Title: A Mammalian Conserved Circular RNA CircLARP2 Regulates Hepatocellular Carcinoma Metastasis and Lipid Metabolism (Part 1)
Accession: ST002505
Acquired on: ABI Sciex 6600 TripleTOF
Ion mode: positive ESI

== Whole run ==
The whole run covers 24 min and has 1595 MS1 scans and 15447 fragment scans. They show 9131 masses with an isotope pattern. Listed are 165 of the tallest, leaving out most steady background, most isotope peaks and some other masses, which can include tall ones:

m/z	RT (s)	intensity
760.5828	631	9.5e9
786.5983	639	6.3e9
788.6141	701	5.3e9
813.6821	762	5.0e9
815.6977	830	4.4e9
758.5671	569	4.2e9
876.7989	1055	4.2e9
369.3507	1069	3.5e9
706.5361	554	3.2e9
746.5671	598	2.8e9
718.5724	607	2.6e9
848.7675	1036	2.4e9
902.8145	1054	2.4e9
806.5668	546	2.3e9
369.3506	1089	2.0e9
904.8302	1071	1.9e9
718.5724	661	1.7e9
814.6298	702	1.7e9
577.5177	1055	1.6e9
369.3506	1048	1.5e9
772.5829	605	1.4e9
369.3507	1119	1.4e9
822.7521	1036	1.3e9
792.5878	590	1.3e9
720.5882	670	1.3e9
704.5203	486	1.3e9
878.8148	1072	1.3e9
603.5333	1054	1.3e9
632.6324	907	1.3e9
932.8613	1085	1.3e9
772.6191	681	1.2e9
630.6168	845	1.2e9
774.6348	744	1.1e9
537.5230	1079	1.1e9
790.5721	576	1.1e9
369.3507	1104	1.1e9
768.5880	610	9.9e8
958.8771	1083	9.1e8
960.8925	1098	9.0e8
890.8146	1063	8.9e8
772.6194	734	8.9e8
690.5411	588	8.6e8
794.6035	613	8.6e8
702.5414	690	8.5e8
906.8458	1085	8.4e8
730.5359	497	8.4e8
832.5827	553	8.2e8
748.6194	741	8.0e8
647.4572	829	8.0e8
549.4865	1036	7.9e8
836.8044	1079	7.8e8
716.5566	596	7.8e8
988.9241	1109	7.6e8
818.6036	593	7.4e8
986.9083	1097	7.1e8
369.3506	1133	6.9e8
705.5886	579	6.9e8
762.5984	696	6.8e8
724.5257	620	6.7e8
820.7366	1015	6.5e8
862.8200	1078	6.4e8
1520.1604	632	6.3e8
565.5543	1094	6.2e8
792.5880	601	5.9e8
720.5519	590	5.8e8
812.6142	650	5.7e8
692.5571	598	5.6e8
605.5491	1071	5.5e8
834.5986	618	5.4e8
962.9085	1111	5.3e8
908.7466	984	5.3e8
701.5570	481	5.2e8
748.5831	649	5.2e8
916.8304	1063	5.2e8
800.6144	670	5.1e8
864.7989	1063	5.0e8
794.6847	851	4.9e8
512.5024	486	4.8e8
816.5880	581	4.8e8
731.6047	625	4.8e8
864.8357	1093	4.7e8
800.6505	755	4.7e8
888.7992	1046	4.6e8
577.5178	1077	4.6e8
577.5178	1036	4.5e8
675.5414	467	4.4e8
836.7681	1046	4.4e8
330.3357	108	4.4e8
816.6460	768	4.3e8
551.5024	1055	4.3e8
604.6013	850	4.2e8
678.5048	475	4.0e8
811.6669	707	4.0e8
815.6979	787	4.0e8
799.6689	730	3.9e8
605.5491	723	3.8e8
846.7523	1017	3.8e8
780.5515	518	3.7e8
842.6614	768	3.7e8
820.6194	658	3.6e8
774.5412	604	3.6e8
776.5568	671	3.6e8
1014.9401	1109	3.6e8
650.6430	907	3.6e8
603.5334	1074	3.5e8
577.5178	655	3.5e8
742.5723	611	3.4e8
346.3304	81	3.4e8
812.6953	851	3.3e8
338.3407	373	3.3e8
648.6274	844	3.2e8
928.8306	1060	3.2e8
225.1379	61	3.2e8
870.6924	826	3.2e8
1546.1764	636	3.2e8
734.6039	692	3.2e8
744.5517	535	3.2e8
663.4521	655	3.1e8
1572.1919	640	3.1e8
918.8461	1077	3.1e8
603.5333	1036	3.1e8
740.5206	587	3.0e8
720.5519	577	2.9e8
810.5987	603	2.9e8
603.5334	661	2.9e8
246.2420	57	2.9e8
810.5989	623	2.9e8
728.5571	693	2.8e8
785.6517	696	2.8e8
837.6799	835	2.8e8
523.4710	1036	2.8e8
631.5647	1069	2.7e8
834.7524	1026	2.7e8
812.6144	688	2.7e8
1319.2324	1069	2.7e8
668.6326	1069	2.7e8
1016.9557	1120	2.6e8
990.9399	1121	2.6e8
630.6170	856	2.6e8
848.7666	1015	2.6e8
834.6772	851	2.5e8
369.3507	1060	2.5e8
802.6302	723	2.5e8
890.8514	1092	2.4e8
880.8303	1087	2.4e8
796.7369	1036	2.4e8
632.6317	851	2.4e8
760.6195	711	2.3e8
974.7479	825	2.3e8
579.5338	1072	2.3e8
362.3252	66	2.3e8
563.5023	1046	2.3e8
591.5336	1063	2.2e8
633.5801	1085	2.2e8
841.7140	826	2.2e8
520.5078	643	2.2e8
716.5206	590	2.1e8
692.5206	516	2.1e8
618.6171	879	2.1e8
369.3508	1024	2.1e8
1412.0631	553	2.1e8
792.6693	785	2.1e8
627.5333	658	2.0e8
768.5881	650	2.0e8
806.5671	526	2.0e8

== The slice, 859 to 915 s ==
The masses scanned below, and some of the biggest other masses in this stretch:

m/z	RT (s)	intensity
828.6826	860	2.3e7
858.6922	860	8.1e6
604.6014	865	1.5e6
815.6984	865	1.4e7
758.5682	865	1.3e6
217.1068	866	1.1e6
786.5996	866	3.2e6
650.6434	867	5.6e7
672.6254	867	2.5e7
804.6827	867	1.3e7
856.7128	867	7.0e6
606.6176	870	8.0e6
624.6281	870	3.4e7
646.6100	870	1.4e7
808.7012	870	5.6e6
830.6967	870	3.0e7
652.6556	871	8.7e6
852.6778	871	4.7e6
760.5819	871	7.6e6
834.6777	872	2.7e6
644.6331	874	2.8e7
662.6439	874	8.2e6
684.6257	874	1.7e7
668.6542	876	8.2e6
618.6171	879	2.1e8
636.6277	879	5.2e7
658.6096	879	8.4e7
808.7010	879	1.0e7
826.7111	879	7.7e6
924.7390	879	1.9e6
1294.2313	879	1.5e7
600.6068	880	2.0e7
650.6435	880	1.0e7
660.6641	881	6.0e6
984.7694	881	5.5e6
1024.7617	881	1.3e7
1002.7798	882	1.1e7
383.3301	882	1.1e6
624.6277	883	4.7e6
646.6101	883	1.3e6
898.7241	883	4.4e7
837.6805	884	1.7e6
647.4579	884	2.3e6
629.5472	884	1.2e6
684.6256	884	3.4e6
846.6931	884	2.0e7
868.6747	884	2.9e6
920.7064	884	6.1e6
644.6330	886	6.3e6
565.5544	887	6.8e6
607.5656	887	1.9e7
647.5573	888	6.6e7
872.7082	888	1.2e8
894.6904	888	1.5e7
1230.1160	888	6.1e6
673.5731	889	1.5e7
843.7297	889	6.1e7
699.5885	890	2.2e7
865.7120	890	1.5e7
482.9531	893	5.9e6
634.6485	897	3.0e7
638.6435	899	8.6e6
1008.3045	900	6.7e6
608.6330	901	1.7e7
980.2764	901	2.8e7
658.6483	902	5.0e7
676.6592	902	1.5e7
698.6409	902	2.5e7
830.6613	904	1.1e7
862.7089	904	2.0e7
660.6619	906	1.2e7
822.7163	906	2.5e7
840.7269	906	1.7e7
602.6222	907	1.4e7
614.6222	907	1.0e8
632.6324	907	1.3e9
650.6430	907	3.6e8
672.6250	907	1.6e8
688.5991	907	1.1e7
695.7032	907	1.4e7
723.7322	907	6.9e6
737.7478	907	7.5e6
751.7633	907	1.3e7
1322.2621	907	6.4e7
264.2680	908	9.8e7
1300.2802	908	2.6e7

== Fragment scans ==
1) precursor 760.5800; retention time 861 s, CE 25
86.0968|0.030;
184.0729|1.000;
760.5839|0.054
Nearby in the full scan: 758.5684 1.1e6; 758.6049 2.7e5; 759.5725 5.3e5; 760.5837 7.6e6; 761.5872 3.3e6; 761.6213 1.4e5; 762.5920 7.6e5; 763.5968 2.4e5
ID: Ion C42H83NO8P+, likely [M+H]+ of C42H82NO8P; structure open. Confidence 0.94.
Annotated peaks: 184.0729 C5H15NO4P+ | 760.5839 precursor

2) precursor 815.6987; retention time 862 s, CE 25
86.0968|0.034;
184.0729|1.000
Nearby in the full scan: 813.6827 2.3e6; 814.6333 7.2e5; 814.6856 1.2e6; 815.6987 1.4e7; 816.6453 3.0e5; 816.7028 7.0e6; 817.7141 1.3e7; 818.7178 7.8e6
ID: Lipid SM 42:1;O2 (C47H95N2O6P, [M+H]+); chains and positions are not fixed. Confidence 0.92.
Annotated peaks: 184.0729 C5H15NO4P+

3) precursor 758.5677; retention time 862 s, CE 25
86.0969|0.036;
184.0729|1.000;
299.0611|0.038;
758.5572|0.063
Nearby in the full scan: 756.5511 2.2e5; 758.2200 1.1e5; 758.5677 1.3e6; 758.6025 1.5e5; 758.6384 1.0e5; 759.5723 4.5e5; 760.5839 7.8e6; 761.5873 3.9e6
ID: Lipid: PC 34:2 (C42H80NO8P, [M+H]+).
Annotated peaks: 184.0729 C5H15NO4P+

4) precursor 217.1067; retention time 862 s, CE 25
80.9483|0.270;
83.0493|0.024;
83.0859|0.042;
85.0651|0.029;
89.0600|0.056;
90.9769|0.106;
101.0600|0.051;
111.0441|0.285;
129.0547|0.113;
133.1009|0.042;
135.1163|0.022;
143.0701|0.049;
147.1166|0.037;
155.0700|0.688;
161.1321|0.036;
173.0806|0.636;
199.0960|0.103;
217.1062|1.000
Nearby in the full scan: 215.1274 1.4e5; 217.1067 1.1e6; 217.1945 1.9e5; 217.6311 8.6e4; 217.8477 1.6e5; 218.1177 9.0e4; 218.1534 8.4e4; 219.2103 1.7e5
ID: Ion formula C10H17O5+; adduct and structure open. Confidence 0.95.
Annotated peaks: 83.0859 C6H11+ (C4H6O5 lost) | 85.0651 C5H9O+ (C5H8O4 lost) | 89.0600 C4H9O2+ (C6H8O3 lost) | 101.0600 C5H9O2+ (C5H8O3 lost) | 111.0441 C6H7O2+ (C4H10O3 lost) | 129.0547 C6H9O3+ (C4H8O2 lost) | 143.0701 C7H11O3+ (C3H6O2 lost) | 155.0700 C8H11O3+ (C2H6O2 lost) | 173.0806 C8H13O4+ (C2H4O lost) | 199.0960 C10H15O4+ (H2O lost) | 217.1062 precursor

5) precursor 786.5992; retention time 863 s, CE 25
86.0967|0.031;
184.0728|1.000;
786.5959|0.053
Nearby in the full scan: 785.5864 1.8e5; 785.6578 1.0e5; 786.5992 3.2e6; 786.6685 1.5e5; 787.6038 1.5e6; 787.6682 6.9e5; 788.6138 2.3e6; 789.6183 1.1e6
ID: Ion formula C44H85NO8P+; adduct and structure open. Confidence 1.00.
Annotated peaks: 184.0728 C5H15NO4P+ | 786.5959 precursor

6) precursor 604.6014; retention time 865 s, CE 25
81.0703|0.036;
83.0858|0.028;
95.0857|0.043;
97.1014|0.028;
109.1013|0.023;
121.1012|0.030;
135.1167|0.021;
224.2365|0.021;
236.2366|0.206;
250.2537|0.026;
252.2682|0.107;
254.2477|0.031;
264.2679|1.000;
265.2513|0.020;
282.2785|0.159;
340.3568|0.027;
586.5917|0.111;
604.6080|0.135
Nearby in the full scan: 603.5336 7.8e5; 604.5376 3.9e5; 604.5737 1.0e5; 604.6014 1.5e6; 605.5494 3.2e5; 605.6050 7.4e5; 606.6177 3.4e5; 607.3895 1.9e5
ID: [M+H-H2O]+ of Cer 18:1;O2/22:0, C40H79NO3 (rule-based lipid annotation).
Annotated peaks: 95.0857 C7H11+ | 236.2366 C16H30N+ | 252.2682 C17H34N+ | 264.2679 C18H34N+ | 282.2785 C18H36NO+ | 586.5917 C40H76NO+ (H2O lost) | 604.6080 precursor

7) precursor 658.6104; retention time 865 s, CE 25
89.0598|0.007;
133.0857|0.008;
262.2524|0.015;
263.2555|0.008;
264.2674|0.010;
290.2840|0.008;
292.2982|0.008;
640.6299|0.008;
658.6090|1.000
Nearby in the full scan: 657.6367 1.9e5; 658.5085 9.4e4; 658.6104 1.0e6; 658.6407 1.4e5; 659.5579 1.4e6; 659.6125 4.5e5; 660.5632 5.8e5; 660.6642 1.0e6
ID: Lipid Cer 41:1;O2 (C41H81NO3, [M+Na]+); chains and positions are not fixed. This ion alone may not settle the call. Confidence 0.92.
Annotated peaks: 262.2524 C18H32N+ | 290.2840 C20H36N+ | 292.2982 C18H39NNa+ | 658.6090 precursor

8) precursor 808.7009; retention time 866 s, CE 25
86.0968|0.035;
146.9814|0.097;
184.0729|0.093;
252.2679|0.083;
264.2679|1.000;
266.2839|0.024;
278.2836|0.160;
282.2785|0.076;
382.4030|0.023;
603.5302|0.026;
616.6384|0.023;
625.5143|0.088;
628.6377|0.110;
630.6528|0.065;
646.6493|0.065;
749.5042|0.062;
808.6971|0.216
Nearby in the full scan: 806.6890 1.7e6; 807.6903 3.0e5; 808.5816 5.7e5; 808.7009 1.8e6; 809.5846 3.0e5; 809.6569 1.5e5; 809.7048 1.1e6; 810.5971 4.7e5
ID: Ion C49H94NO7+, likely [M+H-H2O]+ of C49H95NO8; structure open. Confidence 0.94.
Annotated peaks: 252.2679 C17H34N+ | 264.2679 C18H34N+ | 278.2836 C19H36N+ | 282.2785 C18H36NO+ | 628.6377 C43H82NO+ (C6H12O6 lost) | 646.6493 C43H84NO2+ (C6H10O5 lost) | 808.6971 precursor

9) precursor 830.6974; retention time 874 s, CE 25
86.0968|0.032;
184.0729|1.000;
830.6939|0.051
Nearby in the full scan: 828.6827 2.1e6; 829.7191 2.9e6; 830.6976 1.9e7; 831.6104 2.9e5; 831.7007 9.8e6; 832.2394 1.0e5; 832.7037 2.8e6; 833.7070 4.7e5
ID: Lipid PC O-40:1 (C48H96NO7P, [M+H]+); chains and positions are not fixed. Confidence 0.95.
Annotated peaks: 184.0729 C5H15NO4P+ | 830.6939 precursor

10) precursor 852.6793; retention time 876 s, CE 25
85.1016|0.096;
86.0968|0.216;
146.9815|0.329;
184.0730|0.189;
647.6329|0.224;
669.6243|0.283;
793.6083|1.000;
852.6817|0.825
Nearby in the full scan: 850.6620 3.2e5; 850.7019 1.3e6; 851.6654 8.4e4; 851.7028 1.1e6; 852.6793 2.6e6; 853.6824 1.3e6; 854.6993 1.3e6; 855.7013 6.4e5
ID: Appears at about the same time as scan 9, and together they fit one molecule, C48H96NO7P, as [M+H]+ there and [M+Na]+ here. So this ion is probably C48H96NNaO7P+.
Annotated peaks: 85.1016 C6H13+ | 86.0968 C5H12N+ | 146.9815 C2H5NaO4P+ | 793.6083 C45H87NaO7P+ (C3H9N lost) | 852.6817 precursor

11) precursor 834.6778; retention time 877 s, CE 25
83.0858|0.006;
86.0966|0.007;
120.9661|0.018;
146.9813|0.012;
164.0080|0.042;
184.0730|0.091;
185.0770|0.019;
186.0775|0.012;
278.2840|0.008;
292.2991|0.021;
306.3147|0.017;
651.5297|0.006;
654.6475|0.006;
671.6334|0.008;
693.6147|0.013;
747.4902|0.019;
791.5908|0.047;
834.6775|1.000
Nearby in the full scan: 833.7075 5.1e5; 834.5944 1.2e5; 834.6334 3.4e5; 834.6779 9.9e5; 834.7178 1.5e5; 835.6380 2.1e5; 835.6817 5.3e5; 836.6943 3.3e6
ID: Small ions: 86.0966 C5H12N+, 83.0858 C6H11+.

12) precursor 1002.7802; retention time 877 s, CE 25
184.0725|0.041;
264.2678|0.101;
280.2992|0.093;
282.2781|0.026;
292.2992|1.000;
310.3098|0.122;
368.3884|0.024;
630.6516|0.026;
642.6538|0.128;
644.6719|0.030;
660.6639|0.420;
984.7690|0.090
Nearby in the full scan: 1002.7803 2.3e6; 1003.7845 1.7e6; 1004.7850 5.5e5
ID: Tentatively the lipid Hex2Cer 44:1;O2 (C56H107NO13, [M+H]+). Confidence 0.60.
Annotated peaks: 264.2678 C18H34N+ | 280.2992 C19H38N+ | 292.2992 C20H38N+ | 310.3098 C20H40NO+ | 642.6538 C44H84NO+ | 660.6639 C44H86NO2+ | 984.7690 C56H106NO12+ (H2O lost)

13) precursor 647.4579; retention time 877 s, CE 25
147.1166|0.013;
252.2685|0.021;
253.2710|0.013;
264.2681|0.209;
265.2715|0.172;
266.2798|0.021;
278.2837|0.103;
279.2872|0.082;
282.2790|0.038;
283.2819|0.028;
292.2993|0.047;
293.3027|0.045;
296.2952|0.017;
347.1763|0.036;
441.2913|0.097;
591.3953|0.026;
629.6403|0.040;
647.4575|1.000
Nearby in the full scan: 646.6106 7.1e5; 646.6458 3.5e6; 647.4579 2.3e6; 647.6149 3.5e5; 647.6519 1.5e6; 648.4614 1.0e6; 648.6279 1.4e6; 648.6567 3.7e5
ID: Best ion formula, uncertain: C42H64O3P+. The call may need more than this one scan.

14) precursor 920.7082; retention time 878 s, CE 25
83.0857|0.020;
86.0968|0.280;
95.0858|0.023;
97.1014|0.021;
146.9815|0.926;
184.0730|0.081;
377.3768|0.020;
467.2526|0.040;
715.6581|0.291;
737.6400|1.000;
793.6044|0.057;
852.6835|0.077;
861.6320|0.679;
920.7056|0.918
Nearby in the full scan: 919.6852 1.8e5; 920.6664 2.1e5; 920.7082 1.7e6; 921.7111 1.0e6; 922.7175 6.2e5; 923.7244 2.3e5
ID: Best ion formula, uncertain: C52H100NNaO8P+. Confidence 0.66.
Annotated peaks: 86.0968 C5H12N+ | 146.9815 C2H5NaO4P+ | 467.2526 C23H41NaO6P+ | 920.7056 precursor

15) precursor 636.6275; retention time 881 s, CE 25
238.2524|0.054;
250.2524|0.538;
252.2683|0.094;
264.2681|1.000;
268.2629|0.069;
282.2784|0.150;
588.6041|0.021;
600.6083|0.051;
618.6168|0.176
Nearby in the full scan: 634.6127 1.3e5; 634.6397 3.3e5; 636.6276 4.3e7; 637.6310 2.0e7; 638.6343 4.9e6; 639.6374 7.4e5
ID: This mass peaks at the same time as that of scan 7, and the two masses fit one molecule, C41H81NO3, as [M+Na]+ there and [M+H]+ here. Fragments are those of a ceramide. Mass fits Cer 41:1;O2, C41H81NO3, as [M+H]+.
Annotated peaks: 238.2524 C16H32N+ | 250.2524 C17H32N+ | 252.2683 C17H34N+ | 264.2681 C18H34N+ | 268.2629 C17H34NO+ | 282.2784 C18H36NO+ | 600.6083 C41H78NO+ (2 H2O lost) | 618.6168 C41H80NO2+ (H2O lost)

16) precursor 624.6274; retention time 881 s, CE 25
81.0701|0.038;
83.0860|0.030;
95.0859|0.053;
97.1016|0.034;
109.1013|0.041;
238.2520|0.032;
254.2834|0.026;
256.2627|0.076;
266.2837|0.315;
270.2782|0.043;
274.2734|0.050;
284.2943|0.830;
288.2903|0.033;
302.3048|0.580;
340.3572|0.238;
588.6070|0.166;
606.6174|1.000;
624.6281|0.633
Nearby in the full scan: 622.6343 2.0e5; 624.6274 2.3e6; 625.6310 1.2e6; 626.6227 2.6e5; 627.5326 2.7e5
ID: Cer 40:0;O2, C40H81NO3, [M+H]+ (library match).
Annotated peaks: 95.0859 C7H11+ | 97.1016 C7H13+ | 109.1013 C8H13+ | 256.2627 C16H34NO+ | 266.2837 C18H36N+ | 274.2734 C16H36NO2+ | 284.2943 C18H38NO+ | 302.3048 C18H40NO2+ | 340.3572 C22H46NO+ | 588.6070 C40H78NO+ (2 H2O lost) | 606.6174 C40H80NO2+ (H2O lost) | 624.6281 precursor

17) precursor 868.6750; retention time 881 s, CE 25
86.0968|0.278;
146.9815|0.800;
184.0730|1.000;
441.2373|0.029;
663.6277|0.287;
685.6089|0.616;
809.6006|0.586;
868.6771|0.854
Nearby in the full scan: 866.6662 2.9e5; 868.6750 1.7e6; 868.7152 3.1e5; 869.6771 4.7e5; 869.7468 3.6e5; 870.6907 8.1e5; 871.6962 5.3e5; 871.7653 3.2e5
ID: Ion formula C48H96NNaO8P+; adduct and structure open. Confidence 0.94.
Annotated peaks: 86.0968 C5H12N+ | 146.9815 C2H5NaO4P+ | 685.6089 C43H82NaO4+ (C5H14NO4P lost) | 868.6771 precursor

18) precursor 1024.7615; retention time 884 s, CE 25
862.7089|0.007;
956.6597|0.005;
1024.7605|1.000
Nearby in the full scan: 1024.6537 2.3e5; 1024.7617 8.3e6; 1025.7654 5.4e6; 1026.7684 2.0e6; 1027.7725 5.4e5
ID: Comes out with scan 12, and the two masses fit one molecule, C56H107NO13, as [M+H]+ there and [M+Na]+ here. Tentatively the lipid Hex2Cer 44:1;O2 (C56H107NO13, [M+Na]+). This ion alone may not settle the call. Confidence 0.56.
Annotated peaks: 862.7089 C50H97NNaO8+ (C6H10O5 lost) | 1024.7605 precursor

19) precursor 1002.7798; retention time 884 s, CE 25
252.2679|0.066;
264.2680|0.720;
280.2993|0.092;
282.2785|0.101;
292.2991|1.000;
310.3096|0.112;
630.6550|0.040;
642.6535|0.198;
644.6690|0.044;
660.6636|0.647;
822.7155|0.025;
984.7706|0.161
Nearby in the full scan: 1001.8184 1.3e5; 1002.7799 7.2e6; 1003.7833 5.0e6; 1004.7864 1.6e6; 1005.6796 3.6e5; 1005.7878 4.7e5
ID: Tentatively the lipid Hex2Cer 44:1;O2 (C56H107NO13, [M+H]+). Confidence 0.61.
Annotated peaks: 252.2679 C17H34N+ | 264.2680 C18H34N+ | 280.2993 C19H38N+ | 282.2785 C18H36NO+ | 292.2991 C20H38N+ | 630.6550 C43H84NO+ | 642.6535 C44H84NO+ | 644.6690 C44H86NO+ | 660.6636 C44H86NO2+ | 984.7706 C56H106NO12+ (H2O lost)

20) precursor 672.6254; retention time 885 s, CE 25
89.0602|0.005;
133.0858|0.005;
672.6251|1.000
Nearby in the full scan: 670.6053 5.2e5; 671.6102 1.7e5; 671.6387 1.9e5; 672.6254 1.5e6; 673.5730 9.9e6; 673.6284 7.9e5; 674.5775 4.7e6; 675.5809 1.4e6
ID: Tentatively the lipid Cer 42:1;O2 (C42H83NO3, [M+Na]+). This ion alone may not settle the call. Confidence 0.54.

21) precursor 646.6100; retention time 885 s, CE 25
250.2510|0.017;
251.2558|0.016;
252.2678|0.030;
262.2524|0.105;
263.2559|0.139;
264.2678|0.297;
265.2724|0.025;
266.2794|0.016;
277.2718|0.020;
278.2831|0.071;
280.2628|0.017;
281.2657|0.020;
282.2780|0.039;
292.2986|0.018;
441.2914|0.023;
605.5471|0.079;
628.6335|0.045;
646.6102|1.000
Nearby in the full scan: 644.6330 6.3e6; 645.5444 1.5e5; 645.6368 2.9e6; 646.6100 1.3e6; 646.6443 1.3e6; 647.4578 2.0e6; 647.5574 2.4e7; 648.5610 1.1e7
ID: Appears at about the same time as scan 16, and the two masses fit one molecule, C40H81NO3, as [M+H]+ there and [M+Na]+ here. Tentatively the lipid Cer 40:0;O2 (C40H81NO3, [M+Na]+). This ion alone may not settle the call. Confidence 0.70.
Annotated peaks: 250.2510 C15H33NNa+ | 252.2678 C17H34N+ | 262.2524 C18H32N+ | 264.2678 C18H34N+ | 280.2628 C18H34NO+ | 292.2986 C18H39NNa+ | 646.6102 precursor

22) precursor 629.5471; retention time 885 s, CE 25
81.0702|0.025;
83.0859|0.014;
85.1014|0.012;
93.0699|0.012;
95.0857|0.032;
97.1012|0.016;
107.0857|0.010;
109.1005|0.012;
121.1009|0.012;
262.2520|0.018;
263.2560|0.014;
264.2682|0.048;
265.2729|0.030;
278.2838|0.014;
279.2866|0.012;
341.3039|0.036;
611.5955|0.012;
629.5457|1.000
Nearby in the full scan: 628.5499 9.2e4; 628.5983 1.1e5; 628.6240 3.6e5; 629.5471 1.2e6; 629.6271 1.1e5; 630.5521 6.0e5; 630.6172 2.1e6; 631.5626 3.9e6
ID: Ion formula C39H74NaO4+; adduct and structure open. This ion alone may not settle the call.

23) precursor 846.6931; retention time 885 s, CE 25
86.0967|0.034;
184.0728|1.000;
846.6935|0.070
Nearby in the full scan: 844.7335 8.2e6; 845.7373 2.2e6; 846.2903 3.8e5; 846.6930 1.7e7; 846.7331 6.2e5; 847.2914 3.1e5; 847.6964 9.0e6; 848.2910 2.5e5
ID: Ion C48H97NO8P+, likely [M+H]+ of C48H96NO8P; structure open. Confidence 1.00. Likely class: Glycerophospholipids.
Annotated peaks: 184.0728 C5H15NO4P+ | 846.6935 precursor

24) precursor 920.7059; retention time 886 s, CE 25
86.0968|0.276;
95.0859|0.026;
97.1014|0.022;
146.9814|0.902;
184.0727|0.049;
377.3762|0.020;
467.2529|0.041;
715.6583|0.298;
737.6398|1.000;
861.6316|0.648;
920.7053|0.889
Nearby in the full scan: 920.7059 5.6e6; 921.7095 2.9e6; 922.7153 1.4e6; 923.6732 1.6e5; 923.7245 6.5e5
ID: Best ion formula, uncertain: C52H100NNaO8P+.

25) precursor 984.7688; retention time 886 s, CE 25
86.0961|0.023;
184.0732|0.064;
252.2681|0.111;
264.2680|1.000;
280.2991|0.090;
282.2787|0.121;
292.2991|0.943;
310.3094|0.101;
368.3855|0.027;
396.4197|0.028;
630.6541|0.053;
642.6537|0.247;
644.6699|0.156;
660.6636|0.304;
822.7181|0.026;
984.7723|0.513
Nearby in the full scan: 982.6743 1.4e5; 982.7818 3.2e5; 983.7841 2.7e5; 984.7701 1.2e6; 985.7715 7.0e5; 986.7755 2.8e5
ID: Appears at about the same time as scan 12, and the two masses fit one molecule, C56H107NO13, as [M+H]+ there and [M+H-H2O]+ here. Tentatively the lipid Hex2Cer 44:1;O2 (C56H107NO13, [M+H-H2O]+). Confidence 0.61.
Annotated peaks: 252.2681 C17H34N+ | 264.2680 C18H34N+ | 280.2991 C19H38N+ | 282.2787 C18H36NO+ | 292.2991 C20H38N+ | 630.6541 C43H84NO+ | 642.6537 C44H84NO+ | 644.6699 C44H86NO+ | 660.6636 C44H86NO2+ | 984.7723 precursor

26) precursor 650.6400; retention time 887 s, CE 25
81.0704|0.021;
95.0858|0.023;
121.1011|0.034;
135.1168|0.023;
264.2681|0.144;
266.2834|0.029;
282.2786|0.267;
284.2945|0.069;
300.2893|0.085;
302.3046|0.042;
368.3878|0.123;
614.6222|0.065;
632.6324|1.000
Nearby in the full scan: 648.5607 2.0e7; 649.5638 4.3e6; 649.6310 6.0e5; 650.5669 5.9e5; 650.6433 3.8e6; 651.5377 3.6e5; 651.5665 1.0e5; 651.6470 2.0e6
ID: Tentatively the lipid Cer 42:1;O2 (C42H83NO3, [M+H]+). Confidence 0.57.
Annotated peaks: 264.2681 C18H34N+ | 282.2786 C18H36NO+ | 284.2945 C18H38NO+ | 300.2893 C18H38NO2+ | 302.3046 C18H40NO2+ | 368.3878 C24H50NO+ | 614.6222 C42H80NO+ (2 H2O lost) | 632.6324 C42H82NO2+ (H2O lost)

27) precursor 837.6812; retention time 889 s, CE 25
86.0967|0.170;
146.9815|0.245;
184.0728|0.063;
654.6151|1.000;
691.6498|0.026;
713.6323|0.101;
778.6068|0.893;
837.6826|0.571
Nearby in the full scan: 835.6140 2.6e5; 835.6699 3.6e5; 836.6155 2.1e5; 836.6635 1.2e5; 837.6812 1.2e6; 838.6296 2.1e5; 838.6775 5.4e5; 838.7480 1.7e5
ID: Probably SM 42:1;O2, C47H95N2O6P, as [M+Na]+. Confidence 0.84.
Annotated peaks: 86.0967 C5H12N+ | 146.9815 C2H5NaO4P+ | 654.6151 C42H81NNaO2+ (C5H14NO4P lost) | 778.6068 C44H86NNaO6P+ (C3H9N lost) | 837.6826 precursor

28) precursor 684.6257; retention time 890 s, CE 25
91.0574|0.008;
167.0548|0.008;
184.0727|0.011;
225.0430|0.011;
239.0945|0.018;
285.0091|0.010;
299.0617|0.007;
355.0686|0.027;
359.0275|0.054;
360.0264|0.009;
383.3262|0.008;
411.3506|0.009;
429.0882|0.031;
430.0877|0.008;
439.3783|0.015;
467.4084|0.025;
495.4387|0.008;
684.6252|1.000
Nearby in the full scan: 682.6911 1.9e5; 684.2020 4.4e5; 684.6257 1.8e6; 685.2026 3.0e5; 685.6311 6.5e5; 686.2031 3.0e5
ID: Likely siloxane background ion. Confidence 0.95.

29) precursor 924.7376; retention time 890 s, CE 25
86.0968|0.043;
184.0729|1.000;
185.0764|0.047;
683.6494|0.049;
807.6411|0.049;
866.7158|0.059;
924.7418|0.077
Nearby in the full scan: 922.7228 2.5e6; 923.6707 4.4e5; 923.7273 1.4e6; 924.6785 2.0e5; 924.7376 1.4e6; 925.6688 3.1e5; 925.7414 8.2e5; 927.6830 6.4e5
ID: Fragments are those of a phosphatidylcholine. Mass fits PC 46:3, C54H102NO8P, as [M+H]+.
Annotated peaks: 86.0968 C5H12N+ | 184.0729 C5H15NO4P+ | 807.6411 C52H88O4P+ | 924.7418 precursor

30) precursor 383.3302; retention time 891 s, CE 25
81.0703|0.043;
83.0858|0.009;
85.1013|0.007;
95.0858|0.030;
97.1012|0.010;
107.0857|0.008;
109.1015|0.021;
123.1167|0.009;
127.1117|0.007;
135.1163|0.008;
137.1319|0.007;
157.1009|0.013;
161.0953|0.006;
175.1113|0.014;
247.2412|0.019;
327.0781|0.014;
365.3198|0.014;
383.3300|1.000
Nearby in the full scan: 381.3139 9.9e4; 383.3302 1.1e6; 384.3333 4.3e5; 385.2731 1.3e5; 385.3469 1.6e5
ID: Ion formula C27H43O+; adduct and structure open. Confidence 1.00.
Candidates, with the chance of each: 3,5-cholestadien-7-one, CC(C)CCCC(C)C1CCC2C3C(=O)C=C4C=CCCC4(C)C3CCC12C as [M+H]+, p=0.15 | Cholest-4,6-Dien-3-One, CC(C)CCCC(C)C1CCC2C3C=CC4=CC(=O)CCC4(C)C3CCC12C as [M+H]+, p=0.15 | CC(C)CCCC(C)C1CCC2C3C(C=O)=C4C=CCCC4(C)C3CCC12C as [M+H]+, p=0.04 | 7-Oxocholesterol, CC(C)CCCC(C)C1CCC2C3C(=O)C=C4CC(O)CCC4(C)C3CCC12C as [M+H-H2O]+, p=0.04 | something else, p=0.62
Annotated peaks: 81.0703 C6H9+ | 83.0858 C6H11+ | 85.1013 C6H13+ | 95.0858 C7H11+ | 97.1012 C7H13+ | 107.0857 C8H11+ | 109.1015 C8H13+ | 123.1167 C9H15+ | 127.1117 C8H15O+ | 135.1163 C10H15+ | 137.1319 C10H17+ | 157.1009 C12H13+ | 161.0953 C11H13O+ | 175.1113 C12H15O+ | 247.2412 C18H31+ (C9H12O lost) | 365.3198 C27H41+ (H2O lost) | 383.3300 precursor

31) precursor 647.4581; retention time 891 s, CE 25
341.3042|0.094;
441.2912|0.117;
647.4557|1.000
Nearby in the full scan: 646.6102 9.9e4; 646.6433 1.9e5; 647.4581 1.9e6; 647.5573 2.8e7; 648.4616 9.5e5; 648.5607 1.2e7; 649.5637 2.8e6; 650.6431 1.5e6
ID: [M+H]+ of C42H63O3P; best candidate, uncertain: Irgafos 168, CC(C)(C)c1ccc(OP(Oc2ccc(C(C)(C)C)cc2C(C)(C)C)Oc2ccc(C(C)(C)C)cc2C(C)(C)C)c(C(C)(C)C)c1. A better scan would help confirm this. Confidence 0.62. The spectrum may be mixed.
Candidates for C42H63O3P [M+H]+, with the chance of each: Irgafos 168, CC(C)(C)c1ccc(OP(Oc2ccc(C(C)(C)C)cc2C(C)(C)C)Oc2ccc(C(C)(C)C)cc2C(C)(C)C)c(C(C)(C)C)c1, p=0.62 | something else, p=0.38

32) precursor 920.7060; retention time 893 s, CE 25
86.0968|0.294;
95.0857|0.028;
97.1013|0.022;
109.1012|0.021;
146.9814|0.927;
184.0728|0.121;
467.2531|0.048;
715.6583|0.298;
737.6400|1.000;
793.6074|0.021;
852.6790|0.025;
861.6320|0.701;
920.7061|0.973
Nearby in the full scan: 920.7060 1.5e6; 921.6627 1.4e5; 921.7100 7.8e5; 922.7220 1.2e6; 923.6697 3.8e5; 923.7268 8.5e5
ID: Best ion formula, uncertain: C52H100NNaO8P+. Confidence 0.66. Likely class: Glycerophospholipids.
Annotated peaks: 86.0968 C5H12N+ | 146.9814 C2H5NaO4P+ | 467.2531 C23H41NaO6P+ | 920.7061 precursor

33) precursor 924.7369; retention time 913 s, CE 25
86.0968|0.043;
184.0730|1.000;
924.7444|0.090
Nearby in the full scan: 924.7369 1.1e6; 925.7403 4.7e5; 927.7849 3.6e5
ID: Fragments are those of a phosphatidylcholine. Mass fits PC 46:3, C54H102NO8P, as [M+H]+.
Annotated peaks: 86.0968 C5H12N+ | 184.0730 C5H15NO4P+ | 924.7444 precursor

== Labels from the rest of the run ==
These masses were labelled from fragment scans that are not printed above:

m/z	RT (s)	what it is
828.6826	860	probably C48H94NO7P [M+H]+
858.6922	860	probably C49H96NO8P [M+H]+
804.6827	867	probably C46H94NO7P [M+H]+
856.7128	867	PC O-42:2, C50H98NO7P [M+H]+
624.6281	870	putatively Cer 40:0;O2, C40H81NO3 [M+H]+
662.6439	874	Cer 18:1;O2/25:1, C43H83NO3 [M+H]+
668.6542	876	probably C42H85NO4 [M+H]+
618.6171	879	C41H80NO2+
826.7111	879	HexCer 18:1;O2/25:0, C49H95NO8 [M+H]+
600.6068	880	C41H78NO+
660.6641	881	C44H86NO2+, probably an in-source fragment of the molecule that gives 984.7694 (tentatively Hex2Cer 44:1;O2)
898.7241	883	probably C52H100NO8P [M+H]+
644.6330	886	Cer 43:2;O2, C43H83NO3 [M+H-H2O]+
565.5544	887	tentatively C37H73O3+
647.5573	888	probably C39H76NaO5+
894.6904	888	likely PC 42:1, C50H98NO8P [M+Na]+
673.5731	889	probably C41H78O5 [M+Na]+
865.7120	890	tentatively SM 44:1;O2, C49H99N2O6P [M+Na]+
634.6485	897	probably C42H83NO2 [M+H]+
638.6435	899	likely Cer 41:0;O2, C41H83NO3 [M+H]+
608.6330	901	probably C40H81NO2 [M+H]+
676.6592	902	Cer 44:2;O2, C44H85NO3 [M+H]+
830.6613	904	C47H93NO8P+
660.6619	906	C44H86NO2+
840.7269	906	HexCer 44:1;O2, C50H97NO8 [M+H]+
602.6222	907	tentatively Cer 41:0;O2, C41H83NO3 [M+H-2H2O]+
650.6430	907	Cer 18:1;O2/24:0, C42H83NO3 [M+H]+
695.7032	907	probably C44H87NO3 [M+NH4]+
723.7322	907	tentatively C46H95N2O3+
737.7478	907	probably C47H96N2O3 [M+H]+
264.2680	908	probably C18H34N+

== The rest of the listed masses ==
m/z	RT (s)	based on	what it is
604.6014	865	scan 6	Cer 18:1;O2/22:0, C40H79NO3 [M+H-H2O]+
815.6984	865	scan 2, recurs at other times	SM 42:1;O2, C47H95N2O6P [M+H]+ (perhaps background, or a peak's tail)
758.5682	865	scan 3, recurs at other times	PC 34:2, C42H80NO8P [M+H]+ (perhaps background, or a peak's tail)
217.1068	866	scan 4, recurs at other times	C10H17O5+ (perhaps background, or a peak's tail)
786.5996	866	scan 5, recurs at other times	C44H85NO8P+ (perhaps background, or a peak's tail)
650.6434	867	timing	probably [M+H]+ of the molecule that gives 672.6254 (tentatively Cer 42:1;O2)
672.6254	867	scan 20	tentatively Cer 42:1;O2, C42H83NO3 [M+Na]+
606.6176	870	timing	probably [M+H-H2O]+ of the molecule that gives 624.6281 (putatively Cer 40:0;O2)
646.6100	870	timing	probably [M+Na]+ of the molecule that gives 624.6281 (putatively Cer 40:0;O2)
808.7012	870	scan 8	probably C49H95NO8 [M+H-H2O]+
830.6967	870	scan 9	PC O-40:1, C48H96NO7P [M+H]+
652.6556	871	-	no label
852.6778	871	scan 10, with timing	probably [M+Na]+ of the molecule that gives 830.6967 (PC O-40:1)
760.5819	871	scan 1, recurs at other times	probably C42H82NO8P [M+H]+ (perhaps background, or a peak's tail)
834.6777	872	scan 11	no label
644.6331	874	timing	probably [M+H-H2O]+ of the molecule that gives 662.6439 (Cer 18:1;O2/25:1)
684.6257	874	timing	probably [M+Na]+ of the molecule that gives 662.6439 (Cer 18:1;O2/25:1)
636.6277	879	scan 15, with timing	probably [M+H]+ of the molecule that gives 658.6096 (likely Cer 41:1;O2)
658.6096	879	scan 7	likely Cer 41:1;O2, C41H81NO3 [M+Na]+
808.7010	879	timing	probably [M+H-H2O]+ of the molecule that gives 826.7111 (HexCer 18:1;O2/25:0)
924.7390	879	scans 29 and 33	PC 46:3, C54H102NO8P [M+H]+
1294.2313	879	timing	probably [2M+Na]+ of the molecule that gives 658.6096 (likely Cer 41:1;O2)
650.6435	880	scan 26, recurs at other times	tentatively Cer 42:1;O2, C42H83NO3 [M+H]+ (perhaps background, or a peak's tail)
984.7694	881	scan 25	tentatively Hex2Cer 44:1;O2, C56H107NO13 [M+H-H2O]+
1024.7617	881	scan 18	tentatively Hex2Cer 44:1;O2, C56H107NO13 [M+Na]+
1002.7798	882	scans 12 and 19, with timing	probably [M+H]+ of the molecule that gives 1024.7617 (tentatively Hex2Cer 44:1;O2)
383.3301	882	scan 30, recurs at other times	C27H43O+ (perhaps background, or a peak's tail)
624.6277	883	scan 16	putatively Cer 40:0;O2, C40H81NO3 [M+H]+
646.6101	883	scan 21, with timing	probably [M+Na]+ of the molecule that gives 624.6277 (putatively Cer 40:0;O2)
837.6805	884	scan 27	likely SM 42:1;O2, C47H95N2O6P [M+Na]+
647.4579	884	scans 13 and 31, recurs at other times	tentatively Irgafos 168, C42H63O3P [M+H]+ (the spectrum may be mixed), usually a lab contaminant (perhaps background, or a peak's tail)
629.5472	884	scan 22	probably C39H74NaO4+
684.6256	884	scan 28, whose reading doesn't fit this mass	no label
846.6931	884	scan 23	probably C48H96NO8P [M+H]+
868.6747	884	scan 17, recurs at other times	C48H96NNaO8P+ (perhaps background, or a peak's tail)
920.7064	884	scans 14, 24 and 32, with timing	probably [M+Na]+ of the molecule that gives 898.7241 (C52H100NO8P)
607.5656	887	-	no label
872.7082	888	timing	probably [M+H]+ of the molecule that gives 894.6904 (likely PC 42:1)
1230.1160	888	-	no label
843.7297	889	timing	probably [M+H]+ of the molecule that gives 865.7120 (tentatively SM 44:1;O2)
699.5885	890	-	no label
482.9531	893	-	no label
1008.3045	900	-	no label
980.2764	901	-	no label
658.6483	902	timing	probably [M+H-H2O]+ of the molecule that gives 676.6592 (Cer 44:2;O2)
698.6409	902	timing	probably [M+Na]+ of the molecule that gives 676.6592 (Cer 44:2;O2)
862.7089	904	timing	probably [M+Na]+ of the molecule that gives 840.7269 (HexCer 44:1;O2)
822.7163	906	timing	probably [M+H-H2O]+ of the molecule that gives 840.7269 (HexCer 44:1;O2)
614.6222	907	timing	probably [M+H-2H2O]+ of the molecule that gives 650.6430 (Cer 18:1;O2/24:0)
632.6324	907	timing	probably [M+H-H2O]+ of the molecule that gives 650.6430 (Cer 18:1;O2/24:0)
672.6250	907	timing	probably [M+Na]+ of the molecule that gives 650.6430 (Cer 18:1;O2/24:0)
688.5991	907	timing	probably [M+K]+ of the molecule that gives 650.6430 (Cer 18:1;O2/24:0)
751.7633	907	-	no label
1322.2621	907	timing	probably [2M+Na]+ of the molecule that gives 650.6430 (Cer 18:1;O2/24:0)
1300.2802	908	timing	probably [2M+H]+ of the molecule that gives 650.6430 (Cer 18:1;O2/24:0)

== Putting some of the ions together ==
- At 867 s, 2 masses probably come from one molecule, tentatively Cer 42:1;O2 (C42H83NO3): 672.6254 [M+Na]+ and 650.6434 [M+H]+.
- At 870 s, 2 masses probably come from one molecule, PC O-40:1 (C48H96NO7P): 830.6967 [M+H]+ and 852.6778 [M+Na]+.
- At 870 s, 3 masses probably come from one molecule, putatively Cer 40:0;O2 (C40H81NO3): 624.6281 [M+H]+, 646.6100 [M+Na]+ and 606.6176 [M+H-H2O]+.
- At 874 s, 3 masses probably come from one molecule, Cer 18:1;O2/25:1 (C43H83NO3): 662.6439 [M+H]+, 684.6257 [M+Na]+ and 644.6331 [M+H-H2O]+.
- At 879 s, 3 masses probably come from one molecule, likely Cer 41:1;O2 (C41H81NO3): 658.6096 [M+Na]+, 636.6277 [M+H]+ and 1294.2313 [2M+Na]+.
- At 879 s, 2 masses probably come from one molecule, HexCer 18:1;O2/25:0 (C49H95NO8): 826.7111 [M+H]+ and 808.7010 [M+H-H2O]+.
- At 881 s, 2 masses probably come from one molecule, tentatively Hex2Cer 44:1;O2 (C56H107NO13): 1024.7617 [M+Na]+ and 1002.7798 [M+H]+.
- At 881 s, 2 masses probably come from one molecule, tentatively Hex2Cer 44:1;O2 (C56H107NO13): 984.7694 [M+H-H2O]+ and 660.6641 fragment.
- At 883 s, 2 masses probably come from one molecule, putatively Cer 40:0;O2 (C40H81NO3): 624.6277 [M+H]+ and 646.6101 [M+Na]+.
- At 883 s, 2 masses probably come from one molecule, C52H100NO8P: 898.7241 [M+H]+ and 920.7064 [M+Na]+.
- At 888 s, 2 masses probably come from one molecule, likely PC 42:1 (C50H98NO8P): 894.6904 [M+Na]+ and 872.7082 [M+H]+.
- At 890 s, 2 masses probably come from one molecule, tentatively SM 44:1;O2 (C49H99N2O6P): 865.7120 [M+Na]+ and 843.7297 [M+H]+.
- At 902 s, 3 masses probably come from one molecule, Cer 44:2;O2 (C44H85NO3): 676.6592 [M+H]+, 698.6409 [M+Na]+ and 658.6483 [M+H-H2O]+.
- At 906 s, 3 masses probably come from one molecule, HexCer 44:1;O2 (C50H97NO8): 840.7269 [M+H]+, 862.7089 [M+Na]+ and 822.7163 [M+H-H2O]+.
- At 907 s, 7 masses probably come from one molecule, Cer 18:1;O2/24:0 (C42H83NO3): 650.6430 [M+H]+, 672.6250 [M+Na]+, 688.5991 [M+K]+, 632.6324 [M+H-H2O]+, 614.6222 [M+H-2H2O]+, 1300.2802 [2M+H]+ and 1322.2621 [2M+Na]+.